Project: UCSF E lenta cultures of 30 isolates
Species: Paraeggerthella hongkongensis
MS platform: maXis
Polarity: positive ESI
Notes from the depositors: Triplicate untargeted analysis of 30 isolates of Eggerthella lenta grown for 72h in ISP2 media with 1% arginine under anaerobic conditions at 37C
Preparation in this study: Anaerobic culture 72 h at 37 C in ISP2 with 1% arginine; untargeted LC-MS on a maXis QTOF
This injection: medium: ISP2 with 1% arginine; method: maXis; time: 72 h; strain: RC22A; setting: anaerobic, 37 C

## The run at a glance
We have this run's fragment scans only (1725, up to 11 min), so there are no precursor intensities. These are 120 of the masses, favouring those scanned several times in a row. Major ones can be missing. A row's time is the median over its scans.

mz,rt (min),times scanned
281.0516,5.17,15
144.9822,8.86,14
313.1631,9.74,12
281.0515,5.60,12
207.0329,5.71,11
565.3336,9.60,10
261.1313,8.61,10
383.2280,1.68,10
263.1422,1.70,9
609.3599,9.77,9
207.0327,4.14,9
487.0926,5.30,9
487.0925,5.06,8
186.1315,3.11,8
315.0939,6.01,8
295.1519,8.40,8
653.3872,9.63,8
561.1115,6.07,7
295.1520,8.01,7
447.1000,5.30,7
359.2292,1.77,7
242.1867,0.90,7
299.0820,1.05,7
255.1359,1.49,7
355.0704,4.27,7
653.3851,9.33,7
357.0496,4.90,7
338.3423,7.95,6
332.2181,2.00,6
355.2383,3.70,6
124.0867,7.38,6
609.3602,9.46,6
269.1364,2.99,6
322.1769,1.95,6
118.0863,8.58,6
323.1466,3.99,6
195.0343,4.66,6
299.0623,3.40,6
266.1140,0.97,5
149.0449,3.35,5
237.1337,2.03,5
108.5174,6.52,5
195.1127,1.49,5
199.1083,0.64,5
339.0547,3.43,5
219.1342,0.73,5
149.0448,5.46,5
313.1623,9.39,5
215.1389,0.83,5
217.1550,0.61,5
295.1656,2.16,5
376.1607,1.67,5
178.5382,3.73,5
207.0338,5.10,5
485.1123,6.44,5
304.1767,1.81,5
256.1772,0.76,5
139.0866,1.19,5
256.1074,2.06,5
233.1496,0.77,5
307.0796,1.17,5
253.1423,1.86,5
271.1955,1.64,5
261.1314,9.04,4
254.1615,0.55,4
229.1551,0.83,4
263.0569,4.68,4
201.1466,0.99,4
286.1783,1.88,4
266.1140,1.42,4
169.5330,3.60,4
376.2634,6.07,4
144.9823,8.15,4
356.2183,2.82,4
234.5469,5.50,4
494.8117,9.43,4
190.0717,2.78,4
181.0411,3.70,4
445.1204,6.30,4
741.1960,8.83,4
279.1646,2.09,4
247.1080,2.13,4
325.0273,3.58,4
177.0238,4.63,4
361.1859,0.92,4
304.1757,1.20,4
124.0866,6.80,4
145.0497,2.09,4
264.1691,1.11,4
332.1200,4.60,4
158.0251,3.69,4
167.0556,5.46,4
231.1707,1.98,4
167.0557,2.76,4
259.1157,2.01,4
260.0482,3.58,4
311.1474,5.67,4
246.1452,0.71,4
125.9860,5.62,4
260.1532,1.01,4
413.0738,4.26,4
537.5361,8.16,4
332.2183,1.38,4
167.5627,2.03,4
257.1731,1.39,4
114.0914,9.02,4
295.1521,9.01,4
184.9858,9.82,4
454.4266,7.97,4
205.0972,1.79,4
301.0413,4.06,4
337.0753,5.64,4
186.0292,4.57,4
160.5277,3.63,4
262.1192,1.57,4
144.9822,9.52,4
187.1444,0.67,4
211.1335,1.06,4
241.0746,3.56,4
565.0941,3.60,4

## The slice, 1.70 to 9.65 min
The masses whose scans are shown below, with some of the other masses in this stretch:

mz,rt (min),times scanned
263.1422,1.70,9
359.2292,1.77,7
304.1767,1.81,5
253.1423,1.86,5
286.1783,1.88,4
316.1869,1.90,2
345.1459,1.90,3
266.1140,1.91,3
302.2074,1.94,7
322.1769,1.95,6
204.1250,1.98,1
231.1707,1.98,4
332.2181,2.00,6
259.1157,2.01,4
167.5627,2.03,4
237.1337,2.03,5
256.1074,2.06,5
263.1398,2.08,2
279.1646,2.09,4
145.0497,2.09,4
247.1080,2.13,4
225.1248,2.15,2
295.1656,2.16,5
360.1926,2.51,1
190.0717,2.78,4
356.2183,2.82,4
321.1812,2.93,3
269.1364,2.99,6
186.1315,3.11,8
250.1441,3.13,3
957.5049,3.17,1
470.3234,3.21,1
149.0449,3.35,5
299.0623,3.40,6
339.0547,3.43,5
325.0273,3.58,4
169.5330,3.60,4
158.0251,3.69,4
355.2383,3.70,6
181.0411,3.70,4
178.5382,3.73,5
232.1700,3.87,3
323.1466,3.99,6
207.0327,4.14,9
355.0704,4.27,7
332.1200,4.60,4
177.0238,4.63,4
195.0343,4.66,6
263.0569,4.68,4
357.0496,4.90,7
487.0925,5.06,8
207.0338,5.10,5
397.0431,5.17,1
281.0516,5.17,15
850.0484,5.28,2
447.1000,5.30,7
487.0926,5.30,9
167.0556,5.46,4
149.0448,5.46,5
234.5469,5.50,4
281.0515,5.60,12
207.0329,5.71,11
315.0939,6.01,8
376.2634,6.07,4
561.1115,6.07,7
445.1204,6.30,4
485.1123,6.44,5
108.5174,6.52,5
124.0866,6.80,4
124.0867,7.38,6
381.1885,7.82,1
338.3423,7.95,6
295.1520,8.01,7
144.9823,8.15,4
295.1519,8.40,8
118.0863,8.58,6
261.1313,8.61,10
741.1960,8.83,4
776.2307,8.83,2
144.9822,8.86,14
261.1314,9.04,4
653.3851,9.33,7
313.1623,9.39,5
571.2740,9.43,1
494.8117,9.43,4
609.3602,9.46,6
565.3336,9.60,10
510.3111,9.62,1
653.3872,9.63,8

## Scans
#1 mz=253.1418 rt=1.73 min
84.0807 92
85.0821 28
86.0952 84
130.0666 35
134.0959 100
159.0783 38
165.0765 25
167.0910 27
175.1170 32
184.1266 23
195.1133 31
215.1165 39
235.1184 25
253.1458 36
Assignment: Fragments with one fitting formula: 134.0959 C9H12N+, 84.0807 C5H10N+. Commonly read as 84.0807 (lysine or pipecolate immonium), though other structures fit.

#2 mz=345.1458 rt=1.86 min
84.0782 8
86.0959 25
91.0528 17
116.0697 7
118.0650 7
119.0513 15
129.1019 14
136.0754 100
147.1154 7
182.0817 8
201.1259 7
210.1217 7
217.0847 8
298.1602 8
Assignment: Likely Tyr-Tyr, NC(Cc1ccc(O)cc1)C(=O)NC(Cc1ccc(O)cc1)C(=O)O or a close isomer (C18H20N2O5, [M+H]+). (p = 0.75).
Fragment ions: 86.0959 = C5H12N+ | 118.0650 = C8H8N+ | 129.1019 = C6H13N2O+ | 136.0754 = C8H10NO+ | 182.0817 = C9H12NO3+
Structure candidates for C18H20N2O5 [M+H]+, most likely first: Tyr-Tyr, NC(Cc1ccc(O)cc1)C(=O)NC(Cc1ccc(O)cc1)C(=O)O, p=0.22 | something else, p=0.78

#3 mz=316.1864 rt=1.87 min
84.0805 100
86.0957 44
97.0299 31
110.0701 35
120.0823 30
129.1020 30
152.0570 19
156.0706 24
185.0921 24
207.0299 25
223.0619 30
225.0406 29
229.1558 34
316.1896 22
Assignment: Tentative composition C14H26N3O5+. This spectrum alone may not be enough to confirm it.

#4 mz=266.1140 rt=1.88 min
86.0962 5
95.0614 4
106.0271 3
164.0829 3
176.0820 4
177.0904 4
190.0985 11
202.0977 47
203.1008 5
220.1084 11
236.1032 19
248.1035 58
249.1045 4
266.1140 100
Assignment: C12H16N3O4+; most likely C12H15N3O4 as [M+H]+. No structure assigned. (p = 0.89).
Fragment ions: 86.0962 = C5H12N+ | 95.0614 = C5H7N2+ | 164.0829 = C8H10N3O+ | 176.0820 = C9H10N3O+ loss of C3H6O3 | 177.0904 = C11H13O2+ loss of CH3N3O2 | 190.0985 = C10H12N3O+ loss of C2H4O3 | 202.0977 = C11H12N3O+ loss of CH2O2 + H2O | 220.1084 = C11H14N3O2+ loss of CH2O2 | 236.1032 = C11H14N3O3+ loss of CH2O | 248.1035 = C12H14N3O3+ loss of H2O | 266.1140 = C12H16N3O4+ (precursor)

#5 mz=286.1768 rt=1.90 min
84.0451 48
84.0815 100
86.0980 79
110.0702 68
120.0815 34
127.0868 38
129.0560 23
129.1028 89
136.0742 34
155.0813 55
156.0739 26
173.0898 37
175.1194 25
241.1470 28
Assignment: C13H24N3O4+; most likely C13H23N3O4 as [M+H]+. No structure assigned.

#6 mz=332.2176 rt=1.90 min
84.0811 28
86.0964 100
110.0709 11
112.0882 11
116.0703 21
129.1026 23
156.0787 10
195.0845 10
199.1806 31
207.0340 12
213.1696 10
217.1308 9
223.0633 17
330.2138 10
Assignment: C15H30N3O5+; most likely C15H29N3O5 as [M+H]+. No structure assigned. A better scan would help confirm this. (p = 0.90).
Fragment ions: 84.0811 = C5H10N+ | 86.0964 = C5H12N+ | 110.0709 = C5H8N3+ | 116.0703 = C5H10NO2+ | 129.1026 = C6H13N2O+ | 199.1806 = C11H23N2O+

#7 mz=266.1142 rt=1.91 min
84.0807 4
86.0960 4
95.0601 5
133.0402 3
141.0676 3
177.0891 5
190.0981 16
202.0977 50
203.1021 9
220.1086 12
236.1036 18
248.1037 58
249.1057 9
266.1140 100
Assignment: C12H16N3O4+; most likely C12H15N3O4 as [M+H]+. No structure assigned. (p = 0.89).
Fragment ions: 84.0807 = C5H10N+ | 86.0960 = C5H12N+ | 95.0601 = C5H7N2+ | 133.0402 = C7H5N2O+ | 190.0981 = C10H12N3O+ loss of C2H4O3 | 202.0977 = C11H12N3O+ loss of CH2O2 + H2O | 220.1086 = C11H14N3O2+ loss of CH2O2 | 236.1036 = C11H14N3O3+ loss of CH2O | 248.1037 = C12H14N3O3+ loss of H2O | 266.1140 = C12H16N3O4+ (precursor)

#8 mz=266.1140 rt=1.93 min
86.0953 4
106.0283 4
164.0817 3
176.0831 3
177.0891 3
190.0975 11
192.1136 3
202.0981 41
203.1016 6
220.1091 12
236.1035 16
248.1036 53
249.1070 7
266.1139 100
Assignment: C12H16N3O4+; most likely C12H15N3O4 as [M+H]+. No structure assigned. (p = 0.89).
Fragment ions: 106.0283 = C6H4NO+ | 164.0817 = C8H10N3O+ | 176.0831 = C9H10N3O+ loss of C3H6O3 | 190.0975 = C10H12N3O+ loss of C2H4O3 | 192.1136 = C10H14N3O+ loss of C2H2O3 | 202.0981 = C11H12N3O+ loss of CH2O2 + H2O | 220.1091 = C11H14N3O2+ loss of CH2O2 | 236.1035 = C11H14N3O3+ loss of CH2O | 248.1036 = C12H14N3O3+ loss of H2O | 266.1139 = C12H16N3O4+ (precursor)

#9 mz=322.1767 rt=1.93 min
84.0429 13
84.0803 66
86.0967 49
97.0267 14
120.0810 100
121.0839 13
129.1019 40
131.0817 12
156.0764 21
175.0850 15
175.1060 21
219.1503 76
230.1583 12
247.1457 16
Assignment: C16H24N3O4+; most likely C16H23N3O4 as [M+H]+. No structure assigned. (p = 0.98).
Fragment ions: 84.0803 = C5H10N+ | 86.0967 = C5H12N+ | 97.0267 = C3H3N3O+• | 120.0810 = C8H10N+ | 129.1019 = C6H13N2O+ | 131.0817 = C5H11N2O2+ | 156.0764 = C6H10N3O2+ | 219.1503 = C13H19N2O+ | 247.1457 = C14H19N2O2+ loss of C2H5NO2
Structure candidates for C16H23N3O4 [M+H]+, most likely first: Phe-Val-Gly, CC(C)C(NC(=O)C(N)Cc1ccccc1)C(=O)NCC(=O)O, p=0.16 | Phe-Gly-Val, CC(C)C(NC(=O)CNC(=O)C(N)Cc1ccccc1)C(=O)O, p=0.05 | something else, p=0.79

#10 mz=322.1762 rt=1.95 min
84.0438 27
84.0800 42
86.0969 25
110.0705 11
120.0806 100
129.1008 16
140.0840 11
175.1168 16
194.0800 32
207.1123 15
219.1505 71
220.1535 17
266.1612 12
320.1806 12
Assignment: Tentative composition C16H24N3O4+. (p = 0.51).
Fragment ions: 84.0438 = C4H6NO+ | 84.0800 = C5H10N+ | 86.0969 = C5H12N+ | 110.0705 = C5H8N3+ | 120.0806 = C8H10N+ | 207.1123 = C11H15N2O2+ | 219.1505 = C13H19N2O+

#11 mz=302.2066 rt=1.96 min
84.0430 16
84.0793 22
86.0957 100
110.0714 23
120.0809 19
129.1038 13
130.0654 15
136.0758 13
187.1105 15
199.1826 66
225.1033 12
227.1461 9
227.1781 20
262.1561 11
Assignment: Tentative composition C14H28N3O4+. A better scan would help confirm this. (p = 0.86).
Fragment ions: 86.0957 = C5H12N+ | 110.0714 = C5H8N3+ | 120.0809 = C8H10N+ | 130.0654 = C9H8N+ | 136.0758 = C8H10NO+ | 187.1105 = C11H13N3+•
Structure candidates for C14H27N3O4 [M+H]+, most likely first: Leu-Ile-Gly, CCC(C)C(NC(=O)C(N)CC(C)C)C(=O)NCC(=O)O, p=0.06 | Ile-Gly-Ile, CCC(C)C(N)C(=O)NCC(=O)NC(C(=O)O)C(C)CC, p=0.06 | Leu-Gly-Ile, CCC(C)C(NC(=O)CNC(=O)C(N)CC(C)C)C(=O)O, p=0.06 | CC(C)CC(N)C(=O)NCC(=O)NC(CC(C)C)C(=O)O, p=0.03 | something else, p=0.79

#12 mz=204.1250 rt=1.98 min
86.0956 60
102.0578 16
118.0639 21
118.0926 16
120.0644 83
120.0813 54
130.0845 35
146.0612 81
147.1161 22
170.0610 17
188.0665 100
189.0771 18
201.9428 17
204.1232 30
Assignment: Tentative composition C9H18NO4+. A better scan would help confirm this. Much of the strong signal is not assigned to this ion.

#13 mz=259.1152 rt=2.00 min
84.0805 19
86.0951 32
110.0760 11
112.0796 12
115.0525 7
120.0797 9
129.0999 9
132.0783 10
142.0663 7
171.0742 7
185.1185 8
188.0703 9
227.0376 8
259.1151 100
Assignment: Fragments with one fitting formula: 84.0805 C5H10N+. Commonly read as 84.0805 (lysine or pipecolate immonium), though other structures fit.

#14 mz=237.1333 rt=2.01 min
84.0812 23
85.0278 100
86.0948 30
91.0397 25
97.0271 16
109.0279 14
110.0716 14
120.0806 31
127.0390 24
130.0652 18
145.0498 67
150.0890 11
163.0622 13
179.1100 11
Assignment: Fragments with one fitting formula: 130.0652 C9H8N+, 120.0806 C8H10N+, 91.0397 C3H7O3+, 84.0812 C5H10N+. Commonly read as 130.0652 (indole methylene), 120.0806 (phenylalanine immonium), 84.0812 (lysine or pipecolate immonium), though other structures fit.

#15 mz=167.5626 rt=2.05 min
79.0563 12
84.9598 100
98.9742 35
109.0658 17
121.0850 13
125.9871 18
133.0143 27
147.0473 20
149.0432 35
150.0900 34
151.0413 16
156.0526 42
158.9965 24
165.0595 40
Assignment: No annotation.

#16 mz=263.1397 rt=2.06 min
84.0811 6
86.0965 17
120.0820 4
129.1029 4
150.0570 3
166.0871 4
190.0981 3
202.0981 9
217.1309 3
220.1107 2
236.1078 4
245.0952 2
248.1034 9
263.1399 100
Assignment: C14H19N2O3+; most likely C14H18N2O3 as [M+H]+. No structure assigned. A better scan would help confirm this. (p = 0.78).
Fragment ions: 84.0811 = C5H10N+ | 86.0965 = C5H12N+ | 120.0820 = C8H10N+ | 129.1029 = C6H13N2O+ | 166.0871 = C9H12NO2+ loss of C5H7NO | 190.0981 = C12H14O2+• | 202.0981 = C13H14O2+• | 220.1107 = C13H16O3+• | 263.1399 = C14H19N2O3+ (precursor)

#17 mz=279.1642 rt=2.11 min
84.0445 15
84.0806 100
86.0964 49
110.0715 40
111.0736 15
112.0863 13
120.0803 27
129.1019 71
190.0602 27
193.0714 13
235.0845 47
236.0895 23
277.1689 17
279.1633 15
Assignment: Fragments with one fitting formula: 120.0803 C8H10N+, 112.0863 C5H10N3+, 86.0964 C5H12N+, 84.0806 C5H10N+. Commonly read as 120.0803 (phenylalanine immonium), 86.0964 (leucine or isoleucine immonium), 84.0806 (lysine or pipecolate immonium), though other structures fit.

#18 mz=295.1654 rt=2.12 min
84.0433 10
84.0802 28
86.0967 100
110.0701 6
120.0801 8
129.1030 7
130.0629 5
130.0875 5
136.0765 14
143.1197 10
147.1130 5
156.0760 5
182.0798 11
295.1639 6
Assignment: Tentatively H-Leu-Tyr-OH, CC(C)CC(N)C(=O)NC(Cc1ccc(O)cc1)C(=O)O or a related isomer (C15H22N2O4, [M+H]+). (p = 0.58).
Fragment ions: 84.0802 = C5H10N+ | 86.0967 = C5H12N+ | 120.0801 = C8H10N+ | 129.1030 = C6H13N2O+ | 130.0875 = C6H12NO2+ | 136.0765 = C8H10NO+ | 147.1130 = C6H15N2O2+ | 295.1639 = C15H23N2O4+ (precursor)
Structure candidates for C15H22N2O4 [M+H]+, most likely first: H-Leu-Tyr-OH, CC(C)CC(N)C(=O)NC(Cc1ccc(O)cc1)C(=O)O, p=0.43 | Ile-Tyr, CCC(C)C(N)C(=O)NC(Cc1ccc(O)cc1)C(=O)O, p=0.11 | something else, p=0.46

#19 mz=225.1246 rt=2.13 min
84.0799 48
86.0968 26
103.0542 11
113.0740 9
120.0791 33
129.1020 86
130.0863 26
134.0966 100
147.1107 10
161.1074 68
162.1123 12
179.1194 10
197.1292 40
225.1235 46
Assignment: C11H17N2O3+; most likely C11H16N2O3 as [M+H]+. No structure assigned. (p = 0.72).
Fragment ions: 84.0799 = C5H10N+ | 86.0968 = C5H12N+ | 103.0542 = C8H7+ | 129.1020 = C6H13N2O+ loss of C5H4O2 | 130.0863 = C6H12NO2+ loss of C5H5NO | 134.0966 = C9H12N+ loss of C2H5NO3 | 161.1074 = C10H13N2+ loss of CH2O2 + H2O | 179.1194 = C10H15N2O+ loss of CH2O2 | 197.1292 = C10H17N2O2+ loss of CO | 225.1235 = C11H17N2O3+ (precursor)

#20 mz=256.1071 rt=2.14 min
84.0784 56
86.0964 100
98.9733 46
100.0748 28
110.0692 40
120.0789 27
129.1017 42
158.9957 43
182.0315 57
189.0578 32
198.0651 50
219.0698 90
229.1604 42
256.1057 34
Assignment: Fragments with one fitting formula: 86.0964 C5H12N+. Commonly read as 86.0964 (leucine or isoleucine immonium), though other structures fit.

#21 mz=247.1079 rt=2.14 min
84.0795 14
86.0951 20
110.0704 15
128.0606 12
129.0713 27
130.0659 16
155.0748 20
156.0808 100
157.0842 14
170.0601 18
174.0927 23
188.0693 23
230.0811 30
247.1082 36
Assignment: Appears at about the same time as scan 19, and together they fit one molecule, C11H16N2O3, as [M+H]+ there and [M+Na]+ here. From this scan alone: C13H15N2O3+; most likely C13H14N2O3 as [M+H]+. No structure assigned. (p = 0.90).
Fragment ions: 130.0659 = C9H8N+ | 156.0808 = C11H10N+ loss of C2H5NO3 | 170.0601 = C11H8NO+ loss of C2H7NO2 | 174.0927 = C11H12NO+ loss of C2H3NO2 | 230.0811 = C13H12NO3+ loss of NH3 | 247.1082 = C13H15N2O3+ (precursor)
Structure candidates for C13H14N2O3 [M+H]+, most likely first: O=C(O)C1Cc2c([nH]c3ccccc23)C(CO)N1, p=0.43 | 2-amino-5-(1H-indol-3-yl)-4-oxopentanoic acid, NC(CC(=O)Cc1c[nH]c2ccccc12)C(=O)O, p=0.04 | something else, p=0.53

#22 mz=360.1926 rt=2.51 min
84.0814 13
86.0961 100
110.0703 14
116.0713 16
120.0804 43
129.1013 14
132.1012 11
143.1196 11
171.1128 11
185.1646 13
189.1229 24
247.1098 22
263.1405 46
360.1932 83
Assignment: Fragments with one fitting formula: 120.0804 C8H10N+, 116.0713 C5H10NO2+, 86.0961 C5H12N+, 84.0814 C5H10N+. Commonly read as 120.0804 (phenylalanine immonium), 86.0961 (leucine or isoleucine immonium), though other structures fit. Tentative formulas, best first: C19H26N3O4+ 0.45.

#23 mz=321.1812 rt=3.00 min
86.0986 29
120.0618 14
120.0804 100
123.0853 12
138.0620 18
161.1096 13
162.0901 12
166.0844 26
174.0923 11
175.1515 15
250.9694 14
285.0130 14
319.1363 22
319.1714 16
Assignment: Tentative composition C17H25N2O4+. Much of the strong signal is not assigned to this ion.

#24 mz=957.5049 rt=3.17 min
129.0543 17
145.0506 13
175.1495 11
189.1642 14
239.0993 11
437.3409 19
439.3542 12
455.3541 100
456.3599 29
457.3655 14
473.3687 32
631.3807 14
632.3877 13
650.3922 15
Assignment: Tentative composition C48H77O19+. (p = 0.65).
Fragment ions: 129.0543 = C6H9O3+ | 145.0506 = C6H9O4+ | 175.1495 = C13H19+ | 189.1642 = C14H21+ | 437.3409 = C30H45O2+ | 455.3541 = C30H47O3+ | 650.3922 = C32H58O13+•
Structure candidates for C48H76O19 [M+H]+, most likely first: CC1OC(OC2CC(C)(C)CC3C4=CC(=O)C5C6(C)CCC(OC7OC(C(=O)O)C(O)C(O)C7OC7OC(CO)C(O)C(O)C7O)C(C)(CO)C6CCC5(C)C4(C)CCC23C)C(O)C(O)C1O, p=0.10 | CC1OC(OC2C(OC3C(OC4CCC5(C)C(CCC6(C)C5CC=C5C7CC(C)(C)CC(O)C7(C)C(=O)CC56CO)C4(C)C)OC(C(=O)O)C(O)C3O)OC(CO)C(O)C2O)C(O)C(O)C1O, p=0.06 | CC1OC(OC2C(OC3C(OC4CCC5(C)C(CCC6(C)C5C(=O)C=C5C7CC(C)(C)CC(O)C7(C)CCC56C)C4(C)CO)OC(C(=O)O)C(O)C3O)OC(CO)C(O)C2O)C(O)C(O)C1O, p=0.05 | CC1OC(OC2C(OC3C(OC4CCC5(C)C(CCC6(C)C5CC=C5C7CC(C)(C)CC(O)C7(C)CC(=O)C56C)C4(C)CO)OC(C(=O)O)C(O)C3O)OC(CO)C(O)C2O)C(O)C(O)C1O, p=0.05 | something else, p=0.74

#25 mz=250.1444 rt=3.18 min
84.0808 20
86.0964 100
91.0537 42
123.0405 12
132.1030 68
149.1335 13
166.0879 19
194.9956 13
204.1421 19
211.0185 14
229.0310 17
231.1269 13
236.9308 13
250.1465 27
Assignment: The ion is C14H20NO3+. (p = 1.00). Likely class: Carboxylic acids and derivatives.
Fragment ions: 84.0808 = C5H10N+ | 86.0964 = C5H12N+ | 91.0537 = C7H7+ | 132.1030 = C6H14NO2+ | 149.1335 = C11H17+ | 231.1269 = C14H17NO2+• | 250.1465 = C14H20NO3+ (precursor)

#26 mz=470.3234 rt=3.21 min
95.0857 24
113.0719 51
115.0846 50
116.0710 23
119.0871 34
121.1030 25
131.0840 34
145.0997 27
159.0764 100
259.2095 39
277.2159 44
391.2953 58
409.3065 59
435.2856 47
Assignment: Mass differences fit H2O + NH3 to 435.2856. Fragments with one fitting formula: 159.0764 C6H11N2O3+, 116.0710 C5H10NO2+, 113.0719 C5H9N2O+, 95.0857 C7H11+.

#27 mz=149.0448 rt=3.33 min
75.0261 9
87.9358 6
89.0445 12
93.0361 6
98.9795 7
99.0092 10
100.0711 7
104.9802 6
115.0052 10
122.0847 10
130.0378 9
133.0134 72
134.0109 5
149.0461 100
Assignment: The ion is C5H9O5+. (p = 0.92).
Fragment ions: 133.0134 = C4H5O5+ loss of CH4 | 149.0461 = C5H9O5+ (precursor)

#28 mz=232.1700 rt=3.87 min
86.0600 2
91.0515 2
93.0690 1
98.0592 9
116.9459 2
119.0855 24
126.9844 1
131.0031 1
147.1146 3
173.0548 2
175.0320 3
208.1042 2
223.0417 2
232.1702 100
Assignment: The ion is C15H22NO+. (p = 0.96).
Fragment ions: 86.0600 = C4H8NO+ | 93.0690 = C7H9+ | 119.0855 = C9H11+ | 232.1702 = C15H22NO+ (precursor)

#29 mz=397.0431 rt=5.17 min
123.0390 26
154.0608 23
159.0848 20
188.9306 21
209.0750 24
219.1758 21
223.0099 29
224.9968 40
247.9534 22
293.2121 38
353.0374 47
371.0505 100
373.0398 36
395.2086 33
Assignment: Fragments with one fitting formula: 154.0608 C6H8N3O2+.

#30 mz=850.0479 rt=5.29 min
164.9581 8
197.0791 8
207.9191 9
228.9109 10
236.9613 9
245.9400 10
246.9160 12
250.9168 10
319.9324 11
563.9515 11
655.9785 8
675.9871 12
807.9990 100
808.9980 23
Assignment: Mass differences fit C3H6 to 807.9990.

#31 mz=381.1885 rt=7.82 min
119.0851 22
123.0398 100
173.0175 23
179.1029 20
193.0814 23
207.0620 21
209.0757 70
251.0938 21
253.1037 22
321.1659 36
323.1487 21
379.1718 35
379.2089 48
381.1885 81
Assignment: Mass differences fit C2H4O2 to 321.1659. Fragments with one fitting formula: 119.0851 C9H11+.

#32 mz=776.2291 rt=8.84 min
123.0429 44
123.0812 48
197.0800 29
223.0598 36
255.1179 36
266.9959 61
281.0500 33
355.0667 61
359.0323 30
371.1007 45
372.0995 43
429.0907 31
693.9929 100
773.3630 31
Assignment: Fragments with one fitting formula: 123.0812 C8H11O+.

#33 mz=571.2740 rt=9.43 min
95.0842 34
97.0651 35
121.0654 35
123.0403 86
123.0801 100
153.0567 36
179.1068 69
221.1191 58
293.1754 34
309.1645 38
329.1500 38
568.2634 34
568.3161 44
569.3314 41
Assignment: Fragments with one fitting formula: 121.0654 C8H9O+.

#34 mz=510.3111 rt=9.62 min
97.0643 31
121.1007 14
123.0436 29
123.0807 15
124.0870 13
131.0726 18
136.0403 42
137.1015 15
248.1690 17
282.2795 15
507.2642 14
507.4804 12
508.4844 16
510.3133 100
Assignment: Fragments with one fitting formula: 121.1007 C9H13+.

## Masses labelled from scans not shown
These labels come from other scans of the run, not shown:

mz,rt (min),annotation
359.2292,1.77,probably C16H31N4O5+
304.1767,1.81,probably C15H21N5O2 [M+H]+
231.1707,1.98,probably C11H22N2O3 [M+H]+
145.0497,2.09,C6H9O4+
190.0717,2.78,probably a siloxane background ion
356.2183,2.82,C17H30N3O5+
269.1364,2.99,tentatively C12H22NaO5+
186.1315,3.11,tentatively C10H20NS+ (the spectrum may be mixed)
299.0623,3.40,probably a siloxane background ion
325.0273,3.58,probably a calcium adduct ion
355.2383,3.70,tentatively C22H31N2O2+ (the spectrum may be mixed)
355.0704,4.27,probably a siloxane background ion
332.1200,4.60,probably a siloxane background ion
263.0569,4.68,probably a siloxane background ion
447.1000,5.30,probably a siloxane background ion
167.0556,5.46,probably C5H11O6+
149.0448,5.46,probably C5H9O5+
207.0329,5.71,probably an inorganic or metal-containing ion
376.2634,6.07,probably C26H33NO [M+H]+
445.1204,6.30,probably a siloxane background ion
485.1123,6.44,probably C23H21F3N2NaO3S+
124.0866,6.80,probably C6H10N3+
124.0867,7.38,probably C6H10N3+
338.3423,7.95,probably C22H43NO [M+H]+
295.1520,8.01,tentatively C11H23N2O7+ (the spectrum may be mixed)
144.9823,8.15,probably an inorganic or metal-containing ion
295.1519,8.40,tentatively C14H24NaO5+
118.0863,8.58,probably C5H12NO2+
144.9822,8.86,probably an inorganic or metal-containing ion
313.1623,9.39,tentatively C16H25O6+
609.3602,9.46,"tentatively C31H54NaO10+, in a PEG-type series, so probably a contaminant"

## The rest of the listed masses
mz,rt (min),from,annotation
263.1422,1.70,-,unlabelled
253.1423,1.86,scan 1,unlabelled
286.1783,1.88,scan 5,probably C13H23N3O4 [M+H]+
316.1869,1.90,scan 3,tentatively C14H26N3O5+
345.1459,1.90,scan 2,"likely Tyr-Tyr or an isomer, C18H20N2O5 [M+H]+"
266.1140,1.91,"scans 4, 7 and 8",probably C12H15N3O4 [M+H]+
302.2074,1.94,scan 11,tentatively C14H28N3O4+
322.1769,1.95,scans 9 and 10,probably C16H23N3O4 [M+H]+
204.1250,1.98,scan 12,tentatively C9H18NO4+ (the spectrum may be mixed)
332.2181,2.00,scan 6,probably C15H29N3O5 [M+H]+
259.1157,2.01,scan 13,unlabelled
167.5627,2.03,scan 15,unlabelled
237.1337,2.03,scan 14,unlabelled
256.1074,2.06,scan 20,unlabelled
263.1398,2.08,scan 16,probably C14H18N2O3 [M+H]+
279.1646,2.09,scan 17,unlabelled
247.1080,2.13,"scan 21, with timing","probably C13H14N2O3 [M+H]+, though it may just be [M+Na]+ of the molecule that gives 225.1248 (C11H16N2O3)"
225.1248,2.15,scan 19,probably C11H16N2O3 [M+H]+
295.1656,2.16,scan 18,"tentatively H-Leu-Tyr-OH or an isomer, C15H22N2O4 [M+H]+"
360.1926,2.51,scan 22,unlabelled
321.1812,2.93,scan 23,tentatively C17H25N2O4+ (the spectrum may be mixed)
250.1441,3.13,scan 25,C14H20NO3+
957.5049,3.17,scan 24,tentatively C48H77O19+
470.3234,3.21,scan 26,unlabelled
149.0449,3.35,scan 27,C5H9O5+
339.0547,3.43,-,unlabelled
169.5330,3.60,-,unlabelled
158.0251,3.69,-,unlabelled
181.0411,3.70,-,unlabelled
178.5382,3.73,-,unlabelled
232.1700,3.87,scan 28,C15H22NO+
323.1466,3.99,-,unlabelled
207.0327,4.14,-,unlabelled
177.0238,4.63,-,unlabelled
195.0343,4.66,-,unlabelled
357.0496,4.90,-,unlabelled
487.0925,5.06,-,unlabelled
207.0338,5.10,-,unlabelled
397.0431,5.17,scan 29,unlabelled
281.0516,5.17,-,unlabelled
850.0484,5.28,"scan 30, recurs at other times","unlabelled (perhaps background, or a peak's tail)"
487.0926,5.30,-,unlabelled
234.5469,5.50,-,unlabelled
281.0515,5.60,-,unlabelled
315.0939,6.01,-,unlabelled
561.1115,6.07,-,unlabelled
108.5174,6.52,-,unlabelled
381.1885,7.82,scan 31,unlabelled
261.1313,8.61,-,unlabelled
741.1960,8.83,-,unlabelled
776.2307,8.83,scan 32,unlabelled
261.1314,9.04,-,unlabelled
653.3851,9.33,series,"probably an ethoxylated polymer, in a series with steps of C2H4O"
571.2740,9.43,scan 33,unlabelled
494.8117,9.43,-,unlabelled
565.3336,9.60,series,"probably an ethoxylated polymer, in a series with steps of C2H4O"
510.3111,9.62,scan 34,unlabelled
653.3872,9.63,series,"probably an ethoxylated polymer, in a series with steps of C2H4O"